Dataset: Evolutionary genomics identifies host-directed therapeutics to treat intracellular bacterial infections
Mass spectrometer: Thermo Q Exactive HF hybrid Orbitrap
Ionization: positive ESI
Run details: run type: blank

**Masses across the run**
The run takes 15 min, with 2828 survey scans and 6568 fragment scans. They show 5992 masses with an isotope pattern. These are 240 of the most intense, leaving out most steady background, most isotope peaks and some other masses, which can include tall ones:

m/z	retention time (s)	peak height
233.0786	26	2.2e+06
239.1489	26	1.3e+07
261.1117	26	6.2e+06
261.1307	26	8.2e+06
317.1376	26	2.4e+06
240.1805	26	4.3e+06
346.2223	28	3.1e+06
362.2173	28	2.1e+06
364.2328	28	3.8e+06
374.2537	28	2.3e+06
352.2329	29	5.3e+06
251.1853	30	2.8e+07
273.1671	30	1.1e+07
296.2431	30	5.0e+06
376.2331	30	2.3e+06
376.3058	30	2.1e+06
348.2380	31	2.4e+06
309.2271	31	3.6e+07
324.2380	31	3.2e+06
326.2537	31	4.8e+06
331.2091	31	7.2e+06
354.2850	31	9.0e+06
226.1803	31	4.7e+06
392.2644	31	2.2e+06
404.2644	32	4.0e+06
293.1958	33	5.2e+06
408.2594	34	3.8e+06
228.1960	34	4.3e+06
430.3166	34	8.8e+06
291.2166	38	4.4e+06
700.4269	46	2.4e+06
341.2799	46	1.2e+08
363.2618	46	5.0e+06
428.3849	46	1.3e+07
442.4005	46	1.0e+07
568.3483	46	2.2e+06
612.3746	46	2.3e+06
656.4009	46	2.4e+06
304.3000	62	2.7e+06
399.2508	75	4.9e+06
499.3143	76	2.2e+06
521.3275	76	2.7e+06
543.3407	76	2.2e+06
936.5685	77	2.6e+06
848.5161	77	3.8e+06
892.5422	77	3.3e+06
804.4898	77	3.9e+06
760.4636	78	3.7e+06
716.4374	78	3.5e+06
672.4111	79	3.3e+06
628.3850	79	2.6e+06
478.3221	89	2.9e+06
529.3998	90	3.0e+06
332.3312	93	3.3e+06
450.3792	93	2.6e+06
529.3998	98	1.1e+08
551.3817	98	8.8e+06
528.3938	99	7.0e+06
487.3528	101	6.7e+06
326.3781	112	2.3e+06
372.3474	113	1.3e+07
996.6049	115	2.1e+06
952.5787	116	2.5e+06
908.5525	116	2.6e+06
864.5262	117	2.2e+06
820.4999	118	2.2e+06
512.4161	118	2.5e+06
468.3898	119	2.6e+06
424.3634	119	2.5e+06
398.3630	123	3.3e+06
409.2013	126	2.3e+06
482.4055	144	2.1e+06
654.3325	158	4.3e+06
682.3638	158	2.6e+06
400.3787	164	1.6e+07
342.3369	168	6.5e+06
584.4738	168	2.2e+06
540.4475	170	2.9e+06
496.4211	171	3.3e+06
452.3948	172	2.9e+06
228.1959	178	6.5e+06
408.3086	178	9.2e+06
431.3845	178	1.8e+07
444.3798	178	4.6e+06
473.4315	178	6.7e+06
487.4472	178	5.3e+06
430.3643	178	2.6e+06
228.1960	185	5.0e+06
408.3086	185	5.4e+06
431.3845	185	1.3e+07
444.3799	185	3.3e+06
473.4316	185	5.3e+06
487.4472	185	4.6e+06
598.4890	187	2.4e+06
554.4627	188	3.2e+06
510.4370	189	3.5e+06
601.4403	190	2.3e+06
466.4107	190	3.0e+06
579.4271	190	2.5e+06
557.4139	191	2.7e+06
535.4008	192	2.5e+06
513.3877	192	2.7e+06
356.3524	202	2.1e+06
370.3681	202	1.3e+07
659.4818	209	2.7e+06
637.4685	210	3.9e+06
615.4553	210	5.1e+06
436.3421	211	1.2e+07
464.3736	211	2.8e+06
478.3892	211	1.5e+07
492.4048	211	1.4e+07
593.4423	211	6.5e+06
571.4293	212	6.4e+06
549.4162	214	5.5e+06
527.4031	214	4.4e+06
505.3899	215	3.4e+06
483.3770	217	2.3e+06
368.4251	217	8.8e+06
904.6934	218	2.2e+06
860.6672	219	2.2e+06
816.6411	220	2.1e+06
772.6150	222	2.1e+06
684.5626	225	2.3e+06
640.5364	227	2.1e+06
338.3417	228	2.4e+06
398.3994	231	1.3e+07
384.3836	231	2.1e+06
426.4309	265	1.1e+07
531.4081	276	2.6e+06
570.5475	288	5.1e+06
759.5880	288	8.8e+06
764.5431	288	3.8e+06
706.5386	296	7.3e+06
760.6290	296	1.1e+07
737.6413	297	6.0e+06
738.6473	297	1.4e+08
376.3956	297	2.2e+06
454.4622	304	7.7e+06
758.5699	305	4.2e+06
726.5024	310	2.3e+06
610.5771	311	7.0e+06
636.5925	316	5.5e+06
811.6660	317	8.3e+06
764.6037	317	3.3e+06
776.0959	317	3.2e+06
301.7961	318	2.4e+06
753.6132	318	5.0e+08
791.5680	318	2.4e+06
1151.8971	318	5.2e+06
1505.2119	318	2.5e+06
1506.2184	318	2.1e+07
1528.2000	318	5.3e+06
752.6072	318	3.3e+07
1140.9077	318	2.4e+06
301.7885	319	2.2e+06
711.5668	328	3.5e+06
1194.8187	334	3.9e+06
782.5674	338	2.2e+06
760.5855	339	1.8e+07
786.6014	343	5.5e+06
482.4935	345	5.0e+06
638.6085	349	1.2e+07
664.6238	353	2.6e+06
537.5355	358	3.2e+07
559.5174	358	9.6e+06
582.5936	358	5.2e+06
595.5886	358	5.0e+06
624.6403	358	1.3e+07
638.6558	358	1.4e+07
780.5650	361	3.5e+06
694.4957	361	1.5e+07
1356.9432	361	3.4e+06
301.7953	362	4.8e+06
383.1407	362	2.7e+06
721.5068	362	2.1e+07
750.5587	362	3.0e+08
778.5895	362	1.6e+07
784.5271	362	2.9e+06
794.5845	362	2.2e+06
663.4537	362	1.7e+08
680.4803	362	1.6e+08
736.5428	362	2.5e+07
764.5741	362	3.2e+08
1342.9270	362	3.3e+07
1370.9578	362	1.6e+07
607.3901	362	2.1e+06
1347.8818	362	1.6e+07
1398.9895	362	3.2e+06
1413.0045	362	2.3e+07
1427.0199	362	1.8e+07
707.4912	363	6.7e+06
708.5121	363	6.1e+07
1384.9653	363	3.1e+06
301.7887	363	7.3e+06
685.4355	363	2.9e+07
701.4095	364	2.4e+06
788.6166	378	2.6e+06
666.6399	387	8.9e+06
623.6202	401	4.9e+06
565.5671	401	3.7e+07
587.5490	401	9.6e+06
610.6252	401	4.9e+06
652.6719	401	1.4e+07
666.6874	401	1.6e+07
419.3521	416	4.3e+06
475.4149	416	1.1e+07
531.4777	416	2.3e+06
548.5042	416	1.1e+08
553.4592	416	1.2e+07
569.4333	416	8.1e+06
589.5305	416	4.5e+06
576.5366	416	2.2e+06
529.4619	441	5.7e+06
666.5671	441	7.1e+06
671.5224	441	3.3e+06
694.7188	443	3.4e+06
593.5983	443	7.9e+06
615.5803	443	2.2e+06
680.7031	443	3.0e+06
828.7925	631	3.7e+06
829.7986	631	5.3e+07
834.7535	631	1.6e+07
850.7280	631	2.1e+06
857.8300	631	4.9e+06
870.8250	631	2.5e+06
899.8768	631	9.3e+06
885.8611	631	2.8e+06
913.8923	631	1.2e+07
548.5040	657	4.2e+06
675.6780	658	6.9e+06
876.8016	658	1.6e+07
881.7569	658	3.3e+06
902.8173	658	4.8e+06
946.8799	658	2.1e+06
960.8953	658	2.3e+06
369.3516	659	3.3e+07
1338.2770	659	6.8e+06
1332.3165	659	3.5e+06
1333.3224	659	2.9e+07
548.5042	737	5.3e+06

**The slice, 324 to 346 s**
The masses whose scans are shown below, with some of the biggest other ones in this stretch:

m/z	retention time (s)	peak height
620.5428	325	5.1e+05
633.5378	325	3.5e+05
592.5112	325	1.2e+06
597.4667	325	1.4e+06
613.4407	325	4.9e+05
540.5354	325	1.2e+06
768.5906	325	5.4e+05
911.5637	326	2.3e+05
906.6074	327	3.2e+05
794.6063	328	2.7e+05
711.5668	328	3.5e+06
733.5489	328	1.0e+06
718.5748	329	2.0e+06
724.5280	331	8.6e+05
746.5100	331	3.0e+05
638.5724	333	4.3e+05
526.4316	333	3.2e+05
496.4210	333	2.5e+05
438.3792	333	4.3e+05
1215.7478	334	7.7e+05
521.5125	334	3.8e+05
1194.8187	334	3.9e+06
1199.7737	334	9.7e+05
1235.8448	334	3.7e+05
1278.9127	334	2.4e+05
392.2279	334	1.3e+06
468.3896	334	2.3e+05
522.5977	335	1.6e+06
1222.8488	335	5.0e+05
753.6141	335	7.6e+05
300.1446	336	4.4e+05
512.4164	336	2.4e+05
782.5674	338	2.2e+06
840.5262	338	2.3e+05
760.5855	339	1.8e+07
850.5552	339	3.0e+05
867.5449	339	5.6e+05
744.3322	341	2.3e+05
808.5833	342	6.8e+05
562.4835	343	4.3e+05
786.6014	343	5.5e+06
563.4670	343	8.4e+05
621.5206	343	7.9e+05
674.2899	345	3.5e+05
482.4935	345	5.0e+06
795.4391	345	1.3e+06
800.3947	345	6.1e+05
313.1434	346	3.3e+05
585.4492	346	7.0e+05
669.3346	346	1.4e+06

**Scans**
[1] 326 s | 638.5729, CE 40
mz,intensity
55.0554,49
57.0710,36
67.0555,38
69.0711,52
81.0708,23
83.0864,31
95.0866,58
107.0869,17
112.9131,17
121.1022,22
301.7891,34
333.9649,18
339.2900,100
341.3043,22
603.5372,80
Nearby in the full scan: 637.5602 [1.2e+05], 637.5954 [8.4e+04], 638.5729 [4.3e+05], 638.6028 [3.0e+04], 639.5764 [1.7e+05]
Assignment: DG 18:1_18:1, C39H72O5, [M+NH4]+; diacylglycerol by its class-specific fragments.
Peak formulas, by exact mass:
- 55.0554: C4H7+
- 57.0710: C4H9+
- 67.0555: C5H7+
- 69.0711: C5H9+
- 81.0708: C6H9+
- 83.0864: C6H11+
- 95.0866: C7H11+
- 107.0869: C8H11+
- 121.1022: C9H13+
- 603.5372: C39H71O4+ loss of H2O + NH3

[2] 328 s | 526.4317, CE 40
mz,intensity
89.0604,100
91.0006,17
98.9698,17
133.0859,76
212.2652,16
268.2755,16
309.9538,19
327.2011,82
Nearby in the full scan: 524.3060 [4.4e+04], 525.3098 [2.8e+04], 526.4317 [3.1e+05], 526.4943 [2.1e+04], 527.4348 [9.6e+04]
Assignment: Ion C27H60NO8+, likely [M+NH4]+ of C27H56O8; structure open. This scan alone may not settle the call. Confidence 0.83.
Structure candidates for C27H56O8 [M+NH4]+, most likely first:
- CCCCCCCCCCCCCOCCOCCOCCOCCOCCOCCOCCO 21%
- CCCCCCCCCCCC(C)OCCOCCOCCOCCOCCOCCOCCO (in silico) 5%
- something else 74%

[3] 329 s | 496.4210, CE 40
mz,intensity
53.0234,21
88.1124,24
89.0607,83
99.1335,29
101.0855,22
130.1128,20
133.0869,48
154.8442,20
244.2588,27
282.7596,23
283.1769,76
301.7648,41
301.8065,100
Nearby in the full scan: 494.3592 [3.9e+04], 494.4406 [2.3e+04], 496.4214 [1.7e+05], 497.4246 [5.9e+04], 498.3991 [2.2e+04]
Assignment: Tentative composition C26H58NO7+. Much of the strong signal is not assigned to this ion.

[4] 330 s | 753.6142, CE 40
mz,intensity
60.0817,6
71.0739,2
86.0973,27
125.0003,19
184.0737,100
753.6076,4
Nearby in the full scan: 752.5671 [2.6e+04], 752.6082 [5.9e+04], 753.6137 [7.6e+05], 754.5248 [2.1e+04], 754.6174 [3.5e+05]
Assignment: Fragments with one fitting formula: 86.0973 C5H12N+, 60.0817 C3H10N+.

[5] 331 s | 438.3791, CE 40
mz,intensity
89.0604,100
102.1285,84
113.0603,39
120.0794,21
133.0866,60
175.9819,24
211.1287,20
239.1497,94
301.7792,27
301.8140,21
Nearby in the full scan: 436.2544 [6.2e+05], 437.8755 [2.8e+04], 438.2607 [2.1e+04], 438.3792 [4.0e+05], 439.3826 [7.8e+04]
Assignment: Tentative composition C23H52NO6+. Confidence 0.75.
Peak formulas, by exact mass:
- 113.0603: C6H9O2+
- 239.1497: C10H23O6+

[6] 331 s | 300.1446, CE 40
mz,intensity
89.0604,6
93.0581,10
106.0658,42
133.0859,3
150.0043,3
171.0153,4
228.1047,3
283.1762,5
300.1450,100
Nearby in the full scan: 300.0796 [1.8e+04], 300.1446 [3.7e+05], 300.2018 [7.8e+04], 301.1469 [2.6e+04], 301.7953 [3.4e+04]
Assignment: Fragments with one fitting formula: 106.0658 C7H8N+, 89.0604 C4H9O2+. Tentative formulas, best first: C14H22NO6+ 0.47.

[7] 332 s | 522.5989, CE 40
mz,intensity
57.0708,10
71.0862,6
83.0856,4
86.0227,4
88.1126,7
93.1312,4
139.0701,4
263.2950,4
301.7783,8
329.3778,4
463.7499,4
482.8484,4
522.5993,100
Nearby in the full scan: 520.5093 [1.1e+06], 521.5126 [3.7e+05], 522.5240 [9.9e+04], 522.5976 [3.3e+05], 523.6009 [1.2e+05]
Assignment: [M+H]+ of C36H75N; a weak lead is N,N-Didodecyl-1-dodecanamine, CCCCCCCCCCCCN(CCCCCCCCCCCC)CCCCCCCCCCCC or something close to it.

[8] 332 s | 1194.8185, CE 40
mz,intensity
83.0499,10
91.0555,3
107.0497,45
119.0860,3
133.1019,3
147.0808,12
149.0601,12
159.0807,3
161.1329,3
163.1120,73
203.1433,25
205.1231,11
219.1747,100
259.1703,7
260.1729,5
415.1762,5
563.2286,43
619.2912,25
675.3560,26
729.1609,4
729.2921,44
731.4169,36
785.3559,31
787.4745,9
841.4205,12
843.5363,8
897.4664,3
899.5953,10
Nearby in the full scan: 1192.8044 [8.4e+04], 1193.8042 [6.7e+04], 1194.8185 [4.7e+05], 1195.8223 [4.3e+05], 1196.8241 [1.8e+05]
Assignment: Tentative composition C73H112NO12+.

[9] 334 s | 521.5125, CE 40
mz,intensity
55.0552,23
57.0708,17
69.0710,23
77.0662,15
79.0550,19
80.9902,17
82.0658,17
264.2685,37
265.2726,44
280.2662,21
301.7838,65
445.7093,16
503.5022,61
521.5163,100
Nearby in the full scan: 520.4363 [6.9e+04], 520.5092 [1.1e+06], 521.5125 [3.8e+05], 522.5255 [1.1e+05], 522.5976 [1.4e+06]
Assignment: Ion formula C34H66NO2+; adduct and structure open. The selected precursor is its M+1 isotope peak.

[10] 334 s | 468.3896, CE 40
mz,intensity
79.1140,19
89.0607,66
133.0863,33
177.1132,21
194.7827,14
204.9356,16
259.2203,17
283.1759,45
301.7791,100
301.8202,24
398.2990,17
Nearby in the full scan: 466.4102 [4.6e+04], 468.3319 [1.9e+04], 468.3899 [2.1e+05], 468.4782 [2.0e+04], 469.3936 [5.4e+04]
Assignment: Ion C24H54NO7+, likely [M+NH4]+ of C24H50O7; structure open. Much of the strong signal is not assigned to this ion.

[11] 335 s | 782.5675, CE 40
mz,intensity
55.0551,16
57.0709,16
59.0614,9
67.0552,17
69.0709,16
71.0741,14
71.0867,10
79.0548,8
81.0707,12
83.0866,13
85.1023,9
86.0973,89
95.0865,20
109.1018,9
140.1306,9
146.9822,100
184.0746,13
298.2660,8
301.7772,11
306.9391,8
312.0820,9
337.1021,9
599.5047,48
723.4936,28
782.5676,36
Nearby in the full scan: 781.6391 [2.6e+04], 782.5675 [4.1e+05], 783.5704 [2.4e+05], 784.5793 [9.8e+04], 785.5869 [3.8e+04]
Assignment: Tentative composition C42H82NNaO8P+. Confidence 0.64.
Peak formulas, by exact mass:
- 55.0551: C4H7+
- 57.0709: C4H9+
- 67.0552: C5H7+
- 69.0709: C5H9+
- 71.0867: C5H11+
- 79.0548: C6H7+
- 81.0707: C6H9+
- 83.0866: C6H11+
- 85.1023: C6H13+
- 86.0973: C5H12N+
- 95.0865: C7H11+
- 109.1018: C8H13+
- 146.9822: C2H5NaO4P+
- 599.5047: C37H68NaO4+
- 782.5676: C42H82NNaO8P+ precursor

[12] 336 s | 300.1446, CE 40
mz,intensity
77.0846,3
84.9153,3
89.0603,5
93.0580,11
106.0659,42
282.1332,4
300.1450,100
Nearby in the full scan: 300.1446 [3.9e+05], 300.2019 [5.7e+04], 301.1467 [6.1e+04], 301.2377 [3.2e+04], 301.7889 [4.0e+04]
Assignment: Level 4: C14H21NO6 | [M+H]+.
Peak formulas, by exact mass:
- 89.0603: C4H9O2+
- 93.0580: C6H7N+•
- 106.0659: C7H8N+
- 300.1450: C14H22NO6+ precursor

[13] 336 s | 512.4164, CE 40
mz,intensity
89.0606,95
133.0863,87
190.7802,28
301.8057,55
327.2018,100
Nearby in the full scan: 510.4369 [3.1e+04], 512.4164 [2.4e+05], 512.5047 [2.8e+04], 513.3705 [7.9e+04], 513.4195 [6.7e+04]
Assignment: Ion C26H58NO8+, likely [M+NH4]+ of C26H54O8; structure open.

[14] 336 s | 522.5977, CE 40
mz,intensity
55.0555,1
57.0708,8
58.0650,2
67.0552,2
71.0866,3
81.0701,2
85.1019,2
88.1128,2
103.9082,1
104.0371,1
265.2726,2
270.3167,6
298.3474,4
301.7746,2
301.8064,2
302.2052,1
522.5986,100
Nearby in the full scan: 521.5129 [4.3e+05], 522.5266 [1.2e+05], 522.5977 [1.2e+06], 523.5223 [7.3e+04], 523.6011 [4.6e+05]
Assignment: Ion formula C36H76N+; adduct and structure open. Confidence 1.00. Class: Organonitrogen compounds.
Peak formulas, by exact mass:
- 55.0555: C4H7+
- 57.0708: C4H9+
- 58.0650: C3H8N+
- 71.0866: C5H11+
- 85.1019: C6H13+
- 88.1128: C5H14N+
- 270.3167: C18H40N+
- 522.5986: C36H76N+ precursor

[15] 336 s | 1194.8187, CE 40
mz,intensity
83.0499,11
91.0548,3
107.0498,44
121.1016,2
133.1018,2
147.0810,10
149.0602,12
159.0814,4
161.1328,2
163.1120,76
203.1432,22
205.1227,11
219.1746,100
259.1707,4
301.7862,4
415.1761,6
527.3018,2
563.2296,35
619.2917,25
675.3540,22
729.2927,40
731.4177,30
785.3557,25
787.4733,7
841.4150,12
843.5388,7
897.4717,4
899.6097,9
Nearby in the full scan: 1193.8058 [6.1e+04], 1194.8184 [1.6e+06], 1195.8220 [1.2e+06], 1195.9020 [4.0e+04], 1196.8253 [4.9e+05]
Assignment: Tentative composition C73H112NO12+.

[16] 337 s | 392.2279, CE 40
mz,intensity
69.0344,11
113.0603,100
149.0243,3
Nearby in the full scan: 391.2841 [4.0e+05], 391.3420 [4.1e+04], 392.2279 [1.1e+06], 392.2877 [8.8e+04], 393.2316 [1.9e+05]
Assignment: Ion C18H34NO8+, likely [M+NH4]+ of C18H30O8; structure open. Confidence 0.98.
Peak formulas, by exact mass:
- 69.0344: C4H5O+
- 113.0603: C6H9O2+
Structure candidates for C18H30O8 [M+NH4]+, most likely first:
- C=C(C)C(=O)OCCOCCOCCOCCOCCOC(=O)C(=C)C 53%
- something else 47%

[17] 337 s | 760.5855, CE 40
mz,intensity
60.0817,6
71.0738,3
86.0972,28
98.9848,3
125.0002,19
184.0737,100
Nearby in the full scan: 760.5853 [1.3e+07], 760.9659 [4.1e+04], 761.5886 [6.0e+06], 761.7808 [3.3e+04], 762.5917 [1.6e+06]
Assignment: Fragments are those of a phosphatidylcholine. Mass fits PC 34:1, C42H82NO8P, as [M+H]+.
Peak formulas, by exact mass:
- 60.0817: C3H10N+
- 86.0972: C5H12N+
- 125.0002: C2H6O4P+
- 184.0737: C5H15NO4P+

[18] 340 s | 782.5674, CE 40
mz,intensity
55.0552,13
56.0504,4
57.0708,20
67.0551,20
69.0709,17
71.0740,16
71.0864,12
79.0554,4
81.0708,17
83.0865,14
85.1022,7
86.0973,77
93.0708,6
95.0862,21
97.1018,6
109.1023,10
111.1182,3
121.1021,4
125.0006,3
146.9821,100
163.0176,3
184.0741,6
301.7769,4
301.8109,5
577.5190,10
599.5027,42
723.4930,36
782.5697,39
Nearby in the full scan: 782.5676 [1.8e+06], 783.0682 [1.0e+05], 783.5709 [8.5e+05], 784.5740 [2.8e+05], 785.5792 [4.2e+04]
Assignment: Elutes with scan 17, and together they fit one molecule, C42H82NO8P, as [M+H]+ there and [M+Na]+ here. So this ion is probably C42H82NNaO8P+.
Peak formulas, by exact mass:
- 55.0552: C4H7+
- 56.0504: C3H6N+
- 57.0708: C4H9+
- 67.0551: C5H7+
- 69.0709: C5H9+
- 71.0864: C5H11+
- 79.0554: C6H7+
- 81.0708: C6H9+
- 83.0865: C6H11+
- 85.1022: C6H13+
- 86.0973: C5H12N+
- 93.0708: C7H9+
- 95.0862: C7H11+
- 97.1018: C7H13+
- 109.1023: C8H13+
- 146.9821: C2H5NaO4P+
- 577.5190: C35H70NaO4+
- 782.5697: C42H82NNaO8P+ precursor

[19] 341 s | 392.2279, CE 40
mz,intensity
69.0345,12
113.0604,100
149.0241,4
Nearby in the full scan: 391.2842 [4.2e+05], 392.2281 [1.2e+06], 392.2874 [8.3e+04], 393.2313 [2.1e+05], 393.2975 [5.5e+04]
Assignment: Ion formula C18H34NO8+; adduct and structure open. Confidence 1.00.
Peak formulas, by exact mass:
- 69.0345: C4H5O+
- 113.0604: C6H9O2+
- 149.0241: C8H5O3+

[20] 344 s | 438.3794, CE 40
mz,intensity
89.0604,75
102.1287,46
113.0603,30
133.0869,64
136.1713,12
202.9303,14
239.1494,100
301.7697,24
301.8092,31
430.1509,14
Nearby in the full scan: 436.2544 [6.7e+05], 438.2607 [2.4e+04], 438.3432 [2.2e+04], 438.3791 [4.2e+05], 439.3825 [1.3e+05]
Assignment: Tentative composition C23H52NO6+. Confidence 0.75.
Peak formulas, by exact mass:
- 113.0603: C6H9O2+

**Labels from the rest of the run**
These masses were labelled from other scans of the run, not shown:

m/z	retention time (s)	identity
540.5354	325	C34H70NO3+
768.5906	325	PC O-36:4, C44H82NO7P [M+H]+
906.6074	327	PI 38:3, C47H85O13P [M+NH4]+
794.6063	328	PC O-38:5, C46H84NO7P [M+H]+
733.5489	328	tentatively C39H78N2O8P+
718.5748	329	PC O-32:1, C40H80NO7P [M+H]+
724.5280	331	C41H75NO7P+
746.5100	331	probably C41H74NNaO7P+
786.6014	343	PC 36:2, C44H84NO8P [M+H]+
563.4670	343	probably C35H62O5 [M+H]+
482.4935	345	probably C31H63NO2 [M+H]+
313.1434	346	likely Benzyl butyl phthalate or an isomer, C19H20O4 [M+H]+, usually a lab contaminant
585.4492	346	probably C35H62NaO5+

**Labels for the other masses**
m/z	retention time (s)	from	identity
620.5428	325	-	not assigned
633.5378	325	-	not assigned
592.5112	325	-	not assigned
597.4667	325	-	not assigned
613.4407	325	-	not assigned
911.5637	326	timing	probably [M+Na]+ of the molecule that gives 906.6074 (PI 38:3)
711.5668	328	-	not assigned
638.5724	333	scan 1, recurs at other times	DG 18:1_18:1, C39H72O5 [M+NH4]+ (perhaps background, or a peak's tail)
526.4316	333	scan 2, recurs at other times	probably C27H56O8 [M+NH4]+ (perhaps background, or a peak's tail)
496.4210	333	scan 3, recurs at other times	tentatively C26H58NO7+ (the spectrum may be mixed) (perhaps background, or a peak's tail)
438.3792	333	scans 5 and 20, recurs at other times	tentatively C23H52NO6+ (perhaps background, or a peak's tail)
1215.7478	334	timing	probably [M+K]+ of the molecule that gives 1194.8187 (tentatively C73H108O12)
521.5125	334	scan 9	perhaps an isotope peak of C34H66NO2+
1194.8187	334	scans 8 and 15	tentatively C73H112NO12+, which with 1199.7737 and 1215.7478 fits [M+NH4]+ of C73H108O12
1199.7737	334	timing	probably [M+Na]+ of the molecule that gives 1194.8187 (tentatively C73H108O12)
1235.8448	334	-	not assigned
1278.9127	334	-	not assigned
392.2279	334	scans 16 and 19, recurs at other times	probably C18H30O8 [M+NH4]+ (perhaps background, or a peak's tail)
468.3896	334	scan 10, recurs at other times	probably C24H50O7 [M+NH4]+ (the spectrum may be mixed) (perhaps background, or a peak's tail)
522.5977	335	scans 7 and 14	tentatively N,N-Didodecyl-1-dodecanamine or an isomer, C36H75N [M+H]+, usually a lab contaminant
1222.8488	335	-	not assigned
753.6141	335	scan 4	not assigned
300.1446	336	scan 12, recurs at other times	probably C14H21NO6 [M+H]+ (perhaps background, or a peak's tail)
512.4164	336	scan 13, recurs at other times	probably C26H54O8 [M+NH4]+ (perhaps background, or a peak's tail)
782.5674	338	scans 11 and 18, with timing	probably [M+Na]+ of the molecule that gives 760.5855 (PC 34:1)
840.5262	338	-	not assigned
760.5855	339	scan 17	PC 34:1, C42H82NO8P [M+H]+
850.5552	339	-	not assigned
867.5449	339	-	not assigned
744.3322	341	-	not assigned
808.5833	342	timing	probably [M+Na]+ of the molecule that gives 786.6014 (PC 36:2)
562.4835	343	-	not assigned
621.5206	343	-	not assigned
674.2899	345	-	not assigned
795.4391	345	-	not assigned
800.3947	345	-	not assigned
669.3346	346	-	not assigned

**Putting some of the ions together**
- At 327 s, 2 masses probably come from one molecule, PI 38:3 (C47H85O13P): 906.6074 [M+NH4]+ and 911.5637 [M+Na]+.
- At 334 s, 3 masses probably come from one molecule, C73H108O12: 1194.8187 [M+NH4]+, 1199.7737 [M+Na]+ and 1215.7478 [M+K]+.
- At 339 s, 2 masses probably come from one molecule, PC 34:1 (C42H82NO8P): 760.5855 [M+H]+ and 782.5674 [M+Na]+.
- At 343 s, 2 masses probably come from one molecule, PC 36:2 (C44H84NO8P): 786.6014 [M+H]+ and 808.5833 [M+Na]+.